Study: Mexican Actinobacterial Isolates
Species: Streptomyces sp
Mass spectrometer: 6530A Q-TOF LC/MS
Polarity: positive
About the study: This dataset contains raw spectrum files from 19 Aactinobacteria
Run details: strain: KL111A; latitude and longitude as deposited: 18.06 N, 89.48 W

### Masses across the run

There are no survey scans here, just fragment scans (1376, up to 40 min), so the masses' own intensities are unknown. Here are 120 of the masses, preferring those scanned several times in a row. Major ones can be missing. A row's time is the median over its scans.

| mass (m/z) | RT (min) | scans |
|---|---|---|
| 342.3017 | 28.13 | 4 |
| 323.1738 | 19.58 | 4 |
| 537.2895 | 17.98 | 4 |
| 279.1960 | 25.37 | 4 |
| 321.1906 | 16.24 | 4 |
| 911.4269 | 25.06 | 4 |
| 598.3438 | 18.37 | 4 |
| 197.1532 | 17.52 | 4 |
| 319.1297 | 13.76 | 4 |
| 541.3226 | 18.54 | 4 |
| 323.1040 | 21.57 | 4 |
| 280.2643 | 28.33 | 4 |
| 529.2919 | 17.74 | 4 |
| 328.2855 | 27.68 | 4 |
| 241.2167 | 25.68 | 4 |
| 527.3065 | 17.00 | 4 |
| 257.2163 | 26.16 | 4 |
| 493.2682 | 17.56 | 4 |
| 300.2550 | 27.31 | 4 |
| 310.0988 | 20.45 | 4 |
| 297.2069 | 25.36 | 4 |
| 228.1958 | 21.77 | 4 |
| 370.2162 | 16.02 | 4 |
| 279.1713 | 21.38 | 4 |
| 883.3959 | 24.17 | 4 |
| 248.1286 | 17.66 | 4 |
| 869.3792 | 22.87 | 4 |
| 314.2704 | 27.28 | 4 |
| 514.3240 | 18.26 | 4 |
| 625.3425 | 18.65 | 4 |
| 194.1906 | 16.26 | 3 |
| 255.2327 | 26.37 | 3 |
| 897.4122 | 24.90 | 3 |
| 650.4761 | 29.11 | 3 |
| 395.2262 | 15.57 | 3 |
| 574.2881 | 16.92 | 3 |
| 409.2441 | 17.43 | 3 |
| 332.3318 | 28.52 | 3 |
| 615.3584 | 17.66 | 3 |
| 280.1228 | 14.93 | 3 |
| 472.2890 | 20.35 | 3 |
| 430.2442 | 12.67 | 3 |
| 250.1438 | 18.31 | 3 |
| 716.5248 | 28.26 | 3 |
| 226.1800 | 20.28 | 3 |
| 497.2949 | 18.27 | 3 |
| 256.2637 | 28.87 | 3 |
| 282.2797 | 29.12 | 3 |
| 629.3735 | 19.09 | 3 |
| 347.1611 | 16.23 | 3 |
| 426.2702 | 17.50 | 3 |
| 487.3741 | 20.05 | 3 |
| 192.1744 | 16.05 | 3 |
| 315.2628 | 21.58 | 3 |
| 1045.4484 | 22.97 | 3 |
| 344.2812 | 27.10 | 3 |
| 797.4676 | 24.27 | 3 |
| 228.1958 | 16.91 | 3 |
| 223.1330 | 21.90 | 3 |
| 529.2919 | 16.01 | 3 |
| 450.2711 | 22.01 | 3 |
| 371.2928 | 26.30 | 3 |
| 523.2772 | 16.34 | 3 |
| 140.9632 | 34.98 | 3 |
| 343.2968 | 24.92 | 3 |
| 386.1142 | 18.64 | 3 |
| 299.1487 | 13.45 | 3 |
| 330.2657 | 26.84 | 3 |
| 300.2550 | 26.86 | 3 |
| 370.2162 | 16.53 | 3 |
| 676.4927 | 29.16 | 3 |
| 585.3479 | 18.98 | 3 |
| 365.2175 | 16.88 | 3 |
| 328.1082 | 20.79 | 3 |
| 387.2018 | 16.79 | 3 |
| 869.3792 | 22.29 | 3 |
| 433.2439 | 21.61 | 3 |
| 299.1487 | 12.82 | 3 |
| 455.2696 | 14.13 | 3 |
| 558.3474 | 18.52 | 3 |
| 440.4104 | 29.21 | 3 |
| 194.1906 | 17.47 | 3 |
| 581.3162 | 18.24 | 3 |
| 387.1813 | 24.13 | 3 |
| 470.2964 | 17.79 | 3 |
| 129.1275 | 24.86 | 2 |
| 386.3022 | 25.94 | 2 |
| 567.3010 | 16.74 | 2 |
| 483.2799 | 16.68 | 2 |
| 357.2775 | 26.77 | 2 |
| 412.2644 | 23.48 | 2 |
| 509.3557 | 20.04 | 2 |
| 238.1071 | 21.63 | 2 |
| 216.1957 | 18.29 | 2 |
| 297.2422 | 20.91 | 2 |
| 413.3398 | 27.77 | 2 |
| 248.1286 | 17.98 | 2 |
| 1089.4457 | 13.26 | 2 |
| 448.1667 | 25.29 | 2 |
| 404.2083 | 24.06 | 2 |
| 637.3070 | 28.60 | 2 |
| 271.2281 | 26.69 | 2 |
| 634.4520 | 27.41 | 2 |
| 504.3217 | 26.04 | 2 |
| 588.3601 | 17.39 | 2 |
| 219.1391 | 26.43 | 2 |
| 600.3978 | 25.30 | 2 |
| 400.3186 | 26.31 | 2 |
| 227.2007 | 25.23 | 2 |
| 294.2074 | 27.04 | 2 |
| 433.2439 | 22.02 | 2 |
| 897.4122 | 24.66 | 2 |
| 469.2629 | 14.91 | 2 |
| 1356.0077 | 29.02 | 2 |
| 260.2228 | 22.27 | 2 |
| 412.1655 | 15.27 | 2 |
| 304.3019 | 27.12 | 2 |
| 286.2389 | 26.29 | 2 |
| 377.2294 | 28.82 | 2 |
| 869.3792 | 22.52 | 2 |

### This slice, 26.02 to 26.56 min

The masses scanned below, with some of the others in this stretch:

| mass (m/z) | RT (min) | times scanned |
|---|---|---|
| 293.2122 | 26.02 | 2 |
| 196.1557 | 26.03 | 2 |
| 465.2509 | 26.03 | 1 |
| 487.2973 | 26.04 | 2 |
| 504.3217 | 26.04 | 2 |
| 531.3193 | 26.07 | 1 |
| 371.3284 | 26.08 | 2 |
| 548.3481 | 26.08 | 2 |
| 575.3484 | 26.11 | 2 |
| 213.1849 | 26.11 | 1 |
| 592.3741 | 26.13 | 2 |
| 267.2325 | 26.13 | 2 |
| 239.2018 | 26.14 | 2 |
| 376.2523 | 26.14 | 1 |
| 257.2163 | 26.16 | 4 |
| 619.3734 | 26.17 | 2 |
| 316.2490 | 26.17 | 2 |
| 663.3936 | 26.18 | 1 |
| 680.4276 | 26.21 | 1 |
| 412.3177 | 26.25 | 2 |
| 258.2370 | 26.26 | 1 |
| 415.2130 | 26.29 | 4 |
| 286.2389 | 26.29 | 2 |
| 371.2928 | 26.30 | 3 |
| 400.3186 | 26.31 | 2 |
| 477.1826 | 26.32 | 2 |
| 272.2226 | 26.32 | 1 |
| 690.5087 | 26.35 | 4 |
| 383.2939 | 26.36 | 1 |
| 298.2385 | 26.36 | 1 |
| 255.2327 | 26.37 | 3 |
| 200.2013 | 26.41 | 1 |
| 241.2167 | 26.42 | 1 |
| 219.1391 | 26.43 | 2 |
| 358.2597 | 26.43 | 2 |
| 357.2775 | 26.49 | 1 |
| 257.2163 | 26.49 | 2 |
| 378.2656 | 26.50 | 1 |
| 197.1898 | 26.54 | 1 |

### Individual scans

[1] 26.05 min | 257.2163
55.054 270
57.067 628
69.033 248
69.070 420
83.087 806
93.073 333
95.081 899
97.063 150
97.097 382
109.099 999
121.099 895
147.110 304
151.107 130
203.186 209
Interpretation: Small ions: 55.054 C4H7+.

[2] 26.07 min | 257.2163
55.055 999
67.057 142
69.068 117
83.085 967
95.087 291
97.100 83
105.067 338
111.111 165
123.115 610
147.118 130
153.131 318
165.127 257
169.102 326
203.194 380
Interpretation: Small ions: 55.055 C4H7+.

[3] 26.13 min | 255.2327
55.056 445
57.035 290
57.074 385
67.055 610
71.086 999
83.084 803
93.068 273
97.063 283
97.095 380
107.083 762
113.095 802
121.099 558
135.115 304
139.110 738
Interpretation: Ion formula C16H31O2+; adduct and structure open. Confidence 0.98.
Assigned peaks:
  57.035 C3H5O+ loss of C13H26O
  67.055 C5H7+ loss of C11H24O2
  71.086 C5H11+ loss of C11H20O2
  83.084 C6H11+ loss of C10H20O2
  93.068 C7H9+
  97.063 C6H9O+ loss of C10H22O
  113.095 C7H13O+ loss of C9H18O
  121.099 C9H13+
  135.115 C10H15+
  139.110 C9H15O+ loss of C7H16O

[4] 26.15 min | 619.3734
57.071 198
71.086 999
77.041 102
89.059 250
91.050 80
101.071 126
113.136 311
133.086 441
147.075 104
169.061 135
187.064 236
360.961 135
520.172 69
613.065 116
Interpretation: Small ions: 101.071 C4H9N2O+, 89.059 C4H9O2+, 71.086 C5H11+, 57.071 C4H9+.

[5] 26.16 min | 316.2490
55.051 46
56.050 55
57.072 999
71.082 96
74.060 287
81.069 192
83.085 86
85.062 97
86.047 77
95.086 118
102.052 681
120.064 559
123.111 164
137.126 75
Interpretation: Small ions: 120.064 C4H10NO3+, 95.086 C7H11+, 83.085 C6H11+, 74.060 C3H8NO+, 56.050 C3H6N+.

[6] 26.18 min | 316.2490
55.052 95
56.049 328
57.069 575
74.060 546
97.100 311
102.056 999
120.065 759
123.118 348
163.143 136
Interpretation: Ion formula C17H34NO4+; adduct and structure open. Confidence 1.00.
Assigned peaks:
  56.049 C3H6N+
  57.069 C4H9+
  74.060 C3H8NO+
  97.100 C7H13+
  102.056 C4H8NO2+
  120.065 C4H10NO3+ loss of C13H24O
  123.118 C9H15+ loss of C8H19NO4

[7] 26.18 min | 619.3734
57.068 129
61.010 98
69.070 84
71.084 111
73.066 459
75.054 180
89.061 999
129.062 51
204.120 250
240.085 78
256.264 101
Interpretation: Small ions: 89.061 C4H9O2+, 75.054 C2H7N2O+, 71.084 C5H11+, 69.070 C5H9+, 57.068 C4H9+.

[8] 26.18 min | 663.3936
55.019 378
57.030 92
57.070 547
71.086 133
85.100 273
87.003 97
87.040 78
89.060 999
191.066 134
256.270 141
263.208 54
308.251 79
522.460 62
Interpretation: Small ions: 89.060 C4H9O2+, 85.100 C6H13+, 71.086 C5H11+, 57.070 C4H9+, 55.019 C3H3O+.

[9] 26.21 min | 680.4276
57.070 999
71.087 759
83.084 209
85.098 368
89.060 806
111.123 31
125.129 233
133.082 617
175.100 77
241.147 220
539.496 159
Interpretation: Small ions: 89.060 C4H9O2+, 83.084 C6H11+, 57.070 C4H9+.

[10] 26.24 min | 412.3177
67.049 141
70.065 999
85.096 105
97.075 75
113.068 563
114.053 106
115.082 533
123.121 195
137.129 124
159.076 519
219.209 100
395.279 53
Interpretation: Ion formula C22H42N3O4+; adduct and structure open.

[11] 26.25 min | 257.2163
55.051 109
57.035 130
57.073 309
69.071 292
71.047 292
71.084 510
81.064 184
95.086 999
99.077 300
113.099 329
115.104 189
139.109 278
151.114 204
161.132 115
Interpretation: Small ions: 57.035 C3H5O+.

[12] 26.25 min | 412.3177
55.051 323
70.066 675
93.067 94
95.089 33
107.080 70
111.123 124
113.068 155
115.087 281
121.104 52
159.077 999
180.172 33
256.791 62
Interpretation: Ion formula C22H42N3O4+; adduct and structure open. Confidence 0.98. Likely class: Carboxylic acids and derivatives.
Assigned peaks:
  70.066 C4H8N+
  93.067 C2H9N2O2+
  107.080 C3H11N2O2+
  115.087 C5H11N2O+
  159.077 C6H11N2O3+

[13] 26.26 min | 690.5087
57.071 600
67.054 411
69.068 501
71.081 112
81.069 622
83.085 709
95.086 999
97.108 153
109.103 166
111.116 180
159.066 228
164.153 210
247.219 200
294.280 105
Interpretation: Best ion formula, uncertain: C37H73NO8P+. Confidence 0.79.
Assigned peaks:
  57.071 C4H9+
  67.054 C5H7+
  69.068 C5H9+
  81.069 C6H9+
  83.085 C6H11+
  95.086 C7H11+
  111.116 C8H15+
  159.066 C7H11O4+
  294.280 C19H36NO+

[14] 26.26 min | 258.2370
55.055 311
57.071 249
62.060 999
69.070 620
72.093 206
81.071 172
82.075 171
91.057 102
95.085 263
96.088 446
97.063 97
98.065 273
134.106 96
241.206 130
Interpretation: Small ions: 57.071 C4H9+, 55.055 C4H7+.

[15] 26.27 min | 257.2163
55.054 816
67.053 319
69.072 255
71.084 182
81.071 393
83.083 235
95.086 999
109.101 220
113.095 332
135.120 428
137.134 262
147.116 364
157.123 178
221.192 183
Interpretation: Small ions: 55.054 C4H7+.

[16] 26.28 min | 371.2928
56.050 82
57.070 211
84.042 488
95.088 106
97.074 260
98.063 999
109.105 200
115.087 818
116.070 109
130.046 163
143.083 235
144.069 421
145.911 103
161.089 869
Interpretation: Ion C20H39N2O4+, likely [M+H]+ of C20H38N2O4; structure open.

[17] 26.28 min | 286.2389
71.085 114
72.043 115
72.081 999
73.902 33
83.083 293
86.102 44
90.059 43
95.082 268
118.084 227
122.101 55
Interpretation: Ion C16H32NO3+, likely [M+H]+ of C16H31NO3; structure open. Confidence 0.91.
Assigned peaks:
  71.085 C5H11+
  72.043 C3H6NO+
  72.081 C4H10N+
  83.083 C6H11+
  118.084 C5H12NO2+ loss of C11H20O

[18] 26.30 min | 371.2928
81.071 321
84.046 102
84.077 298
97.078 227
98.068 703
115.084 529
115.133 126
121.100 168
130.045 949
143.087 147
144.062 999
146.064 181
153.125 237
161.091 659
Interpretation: Ion formula C20H39N2O4+; adduct and structure open. This scan alone may not settle the call.

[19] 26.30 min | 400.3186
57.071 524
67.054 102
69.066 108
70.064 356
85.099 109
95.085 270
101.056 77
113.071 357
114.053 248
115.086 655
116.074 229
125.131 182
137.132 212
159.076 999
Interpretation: Ion C21H42N3O4+, likely [M+H]+ of C21H41N3O4; structure open. Confidence 0.93.
Assigned peaks:
  57.071 C4H9+
  67.054 C5H7+
  70.064 C4H8N+
  85.099 C6H13+
  95.085 C7H11+
  113.071 C5H9N2O+
  114.053 C5H8NO2+
  115.086 C5H11N2O+
  125.131 C9H17+
  137.132 C10H17+
  159.076 C6H11N2O3+

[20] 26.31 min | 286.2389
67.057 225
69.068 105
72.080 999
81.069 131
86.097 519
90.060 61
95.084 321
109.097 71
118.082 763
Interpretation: Ion C16H32NO3+, likely [M+H]+ of C16H31NO3; structure open. Confidence 0.90.
Assigned peaks:
  72.080 C4H10N+
  81.069 C6H9+
  86.097 C5H12N+
  95.084 C7H11+ loss of C9H21NO3

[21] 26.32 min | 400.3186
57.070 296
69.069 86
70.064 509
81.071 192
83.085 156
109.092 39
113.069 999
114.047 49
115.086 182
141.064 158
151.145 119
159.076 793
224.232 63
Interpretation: Ion C21H42N3O4+, likely [M+H]+ of C21H41N3O4; structure open. Confidence 0.94. Likely class: Carboxylic acids and derivatives.
Assigned peaks:
  57.070 C4H9+
  69.069 C5H9+
  70.064 C4H8N+
  81.071 C6H9+
  83.085 C6H11+
  113.069 C5H9N2O+
  115.086 C5H11N2O+
  159.076 C6H11N2O3+

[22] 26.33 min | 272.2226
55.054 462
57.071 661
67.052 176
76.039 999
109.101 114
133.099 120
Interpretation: [M+H]+ of C15H29NO3; a weak lead is Gly-C13:0, CCCCCCCCCCCCC(=O)NCC(=O)O or something close to it. Confidence 0.63. Likely class: Carboxylic acids and derivatives.
Structure candidates for C15H29NO3 [M+H]+, most likely first:
  0.49 Gly-C13:0, CCCCCCCCCCCCC(=O)NCC(=O)O
  0.51 something else
Assigned peaks:
  55.054 C4H7+
  57.071 C4H9+
  76.039 C2H6NO2+ loss of C13H24O
  109.101 C8H13+ loss of C7H17NO3

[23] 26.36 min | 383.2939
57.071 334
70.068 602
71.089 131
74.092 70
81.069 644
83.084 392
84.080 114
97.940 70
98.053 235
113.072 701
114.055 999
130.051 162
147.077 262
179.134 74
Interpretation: Best ion formula, uncertain: C21H39N2O4+. Another ion of the same compound would help confirm this. Confidence 0.58.
Assigned peaks:
  57.071 C4H9+
  81.069 C6H9+
  83.084 C6H11+
  84.080 C5H10N+
  113.072 C5H9N2O+
  114.055 C5H8NO2+
  130.051 C5H8NO3+
  147.077 C5H11N2O3+

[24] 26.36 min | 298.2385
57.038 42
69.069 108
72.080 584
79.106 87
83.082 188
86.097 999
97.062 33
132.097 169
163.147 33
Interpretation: Ion C17H32NO3+, likely [M+H]+ of C17H31NO3; structure open. Confidence 0.89. Likely class: Carboxylic acids and derivatives.
Assigned peaks:
  69.069 C5H9+
  72.080 C4H10N+
  86.097 C5H12N+

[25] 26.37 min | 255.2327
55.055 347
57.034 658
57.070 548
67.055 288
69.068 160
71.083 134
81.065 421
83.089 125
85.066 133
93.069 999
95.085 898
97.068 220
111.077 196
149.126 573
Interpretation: Ion C16H31O2+, likely [M+H]+ of C16H30O2; structure open. Confidence 0.83.
Assigned peaks:
  55.055 C4H7+
  57.034 C3H5O+ loss of C13H26O
  57.070 C4H9+ loss of C12H22O2
  67.055 C5H7+ loss of C11H24O2
  69.068 C5H9+ loss of C11H22O2
  85.066 C5H9O+ loss of C11H22O
  93.069 C7H9+
  95.085 C7H11+ loss of C9H20O2

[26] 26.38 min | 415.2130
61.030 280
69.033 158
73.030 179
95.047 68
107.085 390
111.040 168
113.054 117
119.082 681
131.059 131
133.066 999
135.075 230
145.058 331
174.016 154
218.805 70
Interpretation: Best ion formula, uncertain: C24H31O6+. Much of the strong signal is not assigned to this ion.

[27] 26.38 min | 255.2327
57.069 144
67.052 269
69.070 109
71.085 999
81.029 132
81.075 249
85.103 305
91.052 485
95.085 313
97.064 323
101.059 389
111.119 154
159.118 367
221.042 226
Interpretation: Ion C16H31O2+, likely [M+H]+ of C16H30O2; structure open. Confidence 0.77.
Assigned peaks:
  57.069 C4H9+ loss of C12H22O2
  67.052 C5H7+ loss of C11H24O2
  69.070 C5H9+ loss of C11H22O2
  71.085 C5H11+ loss of C11H20O2
  95.085 C7H11+ loss of C9H20O2
  97.064 C6H9O+ loss of C10H22O
  101.059 C5H9O2+ loss of C11H22

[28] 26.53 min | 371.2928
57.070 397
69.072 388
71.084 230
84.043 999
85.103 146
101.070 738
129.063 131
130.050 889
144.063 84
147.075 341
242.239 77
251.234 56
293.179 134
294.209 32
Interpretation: Ion formula C20H39N2O4+; adduct and structure open. Confidence 0.97.
Assigned peaks:
  57.070 C4H9+
  71.084 C5H11+
  84.043 C4H6NO+
  101.070 C4H9N2O+
  130.050 C5H8NO3+
  147.075 C5H11N2O3+
  251.234 C17H31O+ loss of C3H8N2O3

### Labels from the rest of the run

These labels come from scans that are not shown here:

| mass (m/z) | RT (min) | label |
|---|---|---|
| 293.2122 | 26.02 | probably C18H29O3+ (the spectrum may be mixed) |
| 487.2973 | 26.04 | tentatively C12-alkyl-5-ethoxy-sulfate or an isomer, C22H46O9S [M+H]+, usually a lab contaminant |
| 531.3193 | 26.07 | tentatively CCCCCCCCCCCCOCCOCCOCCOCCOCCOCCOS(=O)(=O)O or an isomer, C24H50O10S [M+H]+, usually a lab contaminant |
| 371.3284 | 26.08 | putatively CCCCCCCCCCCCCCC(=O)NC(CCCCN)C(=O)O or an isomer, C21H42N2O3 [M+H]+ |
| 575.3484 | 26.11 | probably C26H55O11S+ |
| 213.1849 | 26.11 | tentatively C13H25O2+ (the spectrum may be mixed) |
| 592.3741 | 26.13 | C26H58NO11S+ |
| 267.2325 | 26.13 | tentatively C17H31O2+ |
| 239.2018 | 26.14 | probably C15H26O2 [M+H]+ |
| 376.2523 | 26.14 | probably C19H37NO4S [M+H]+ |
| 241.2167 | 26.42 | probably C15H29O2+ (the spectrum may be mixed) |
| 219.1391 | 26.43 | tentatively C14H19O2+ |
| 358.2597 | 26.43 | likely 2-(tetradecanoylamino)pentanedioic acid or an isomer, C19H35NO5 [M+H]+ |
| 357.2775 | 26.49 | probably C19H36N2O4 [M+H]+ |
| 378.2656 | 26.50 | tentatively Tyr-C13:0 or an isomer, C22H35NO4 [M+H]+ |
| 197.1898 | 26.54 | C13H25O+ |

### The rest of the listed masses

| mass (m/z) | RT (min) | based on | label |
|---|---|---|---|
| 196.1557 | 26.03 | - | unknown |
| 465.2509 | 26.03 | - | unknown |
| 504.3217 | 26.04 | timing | probably [M+NH4]+ of the molecule that gives 487.2973 (tentatively C12-alkyl-5-ethoxy-sulfate or an isomer), usually a lab contaminant |
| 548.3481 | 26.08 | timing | probably [M+NH4]+ of the molecule that gives 531.3193 (tentatively CCCCCCCCCCCCOCCOCCOCCOCCOCCOCCOS(=O)(=O)O or an isomer), usually a lab contaminant |
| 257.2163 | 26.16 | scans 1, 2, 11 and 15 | unknown |
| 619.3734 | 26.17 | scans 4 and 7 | unknown |
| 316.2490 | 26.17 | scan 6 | C17H34NO4+ |
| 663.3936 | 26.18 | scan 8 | unknown |
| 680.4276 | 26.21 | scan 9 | unknown |
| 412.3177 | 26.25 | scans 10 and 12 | probably C22H42N3O4+ |
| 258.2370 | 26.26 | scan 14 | unknown |
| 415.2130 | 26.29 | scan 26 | tentatively C24H31O6+ (the spectrum may be mixed) |
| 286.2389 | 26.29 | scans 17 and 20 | probably C16H31NO3 [M+H]+ |
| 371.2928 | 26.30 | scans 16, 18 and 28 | probably C20H38N2O4 [M+H]+ |
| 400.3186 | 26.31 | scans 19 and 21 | probably C21H41N3O4 [M+H]+ |
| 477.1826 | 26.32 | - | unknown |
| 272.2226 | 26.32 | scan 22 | tentatively Gly-C13:0 or an isomer, C15H29NO3 [M+H]+ |
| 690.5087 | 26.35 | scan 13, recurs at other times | tentatively C37H73NO8P+ (perhaps background, or a peak's tail) |
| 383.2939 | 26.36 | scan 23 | tentatively C21H39N2O4+ |
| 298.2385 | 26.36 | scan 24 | probably C17H31NO3 [M+H]+ |
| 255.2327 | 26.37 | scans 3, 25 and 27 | probably C16H30O2 [M+H]+ |
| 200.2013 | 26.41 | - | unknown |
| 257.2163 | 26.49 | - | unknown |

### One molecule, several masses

- At 26.04 min, 2 masses probably come from one molecule, tentatively C12-alkyl-5-ethoxy-sulfate or an isomer (C22H46O9S), usually a lab contaminant: 487.2973 [M+H]+ and 504.3217 [M+NH4]+.
- At 26.07 min, 2 masses probably come from one molecule, tentatively CCCCCCCCCCCCOCCOCCOCCOCCOCCOCCOS(=O)(=O)O or an isomer (C24H50O10S), usually a lab contaminant: 531.3193 [M+H]+ and 548.3481 [M+NH4]+.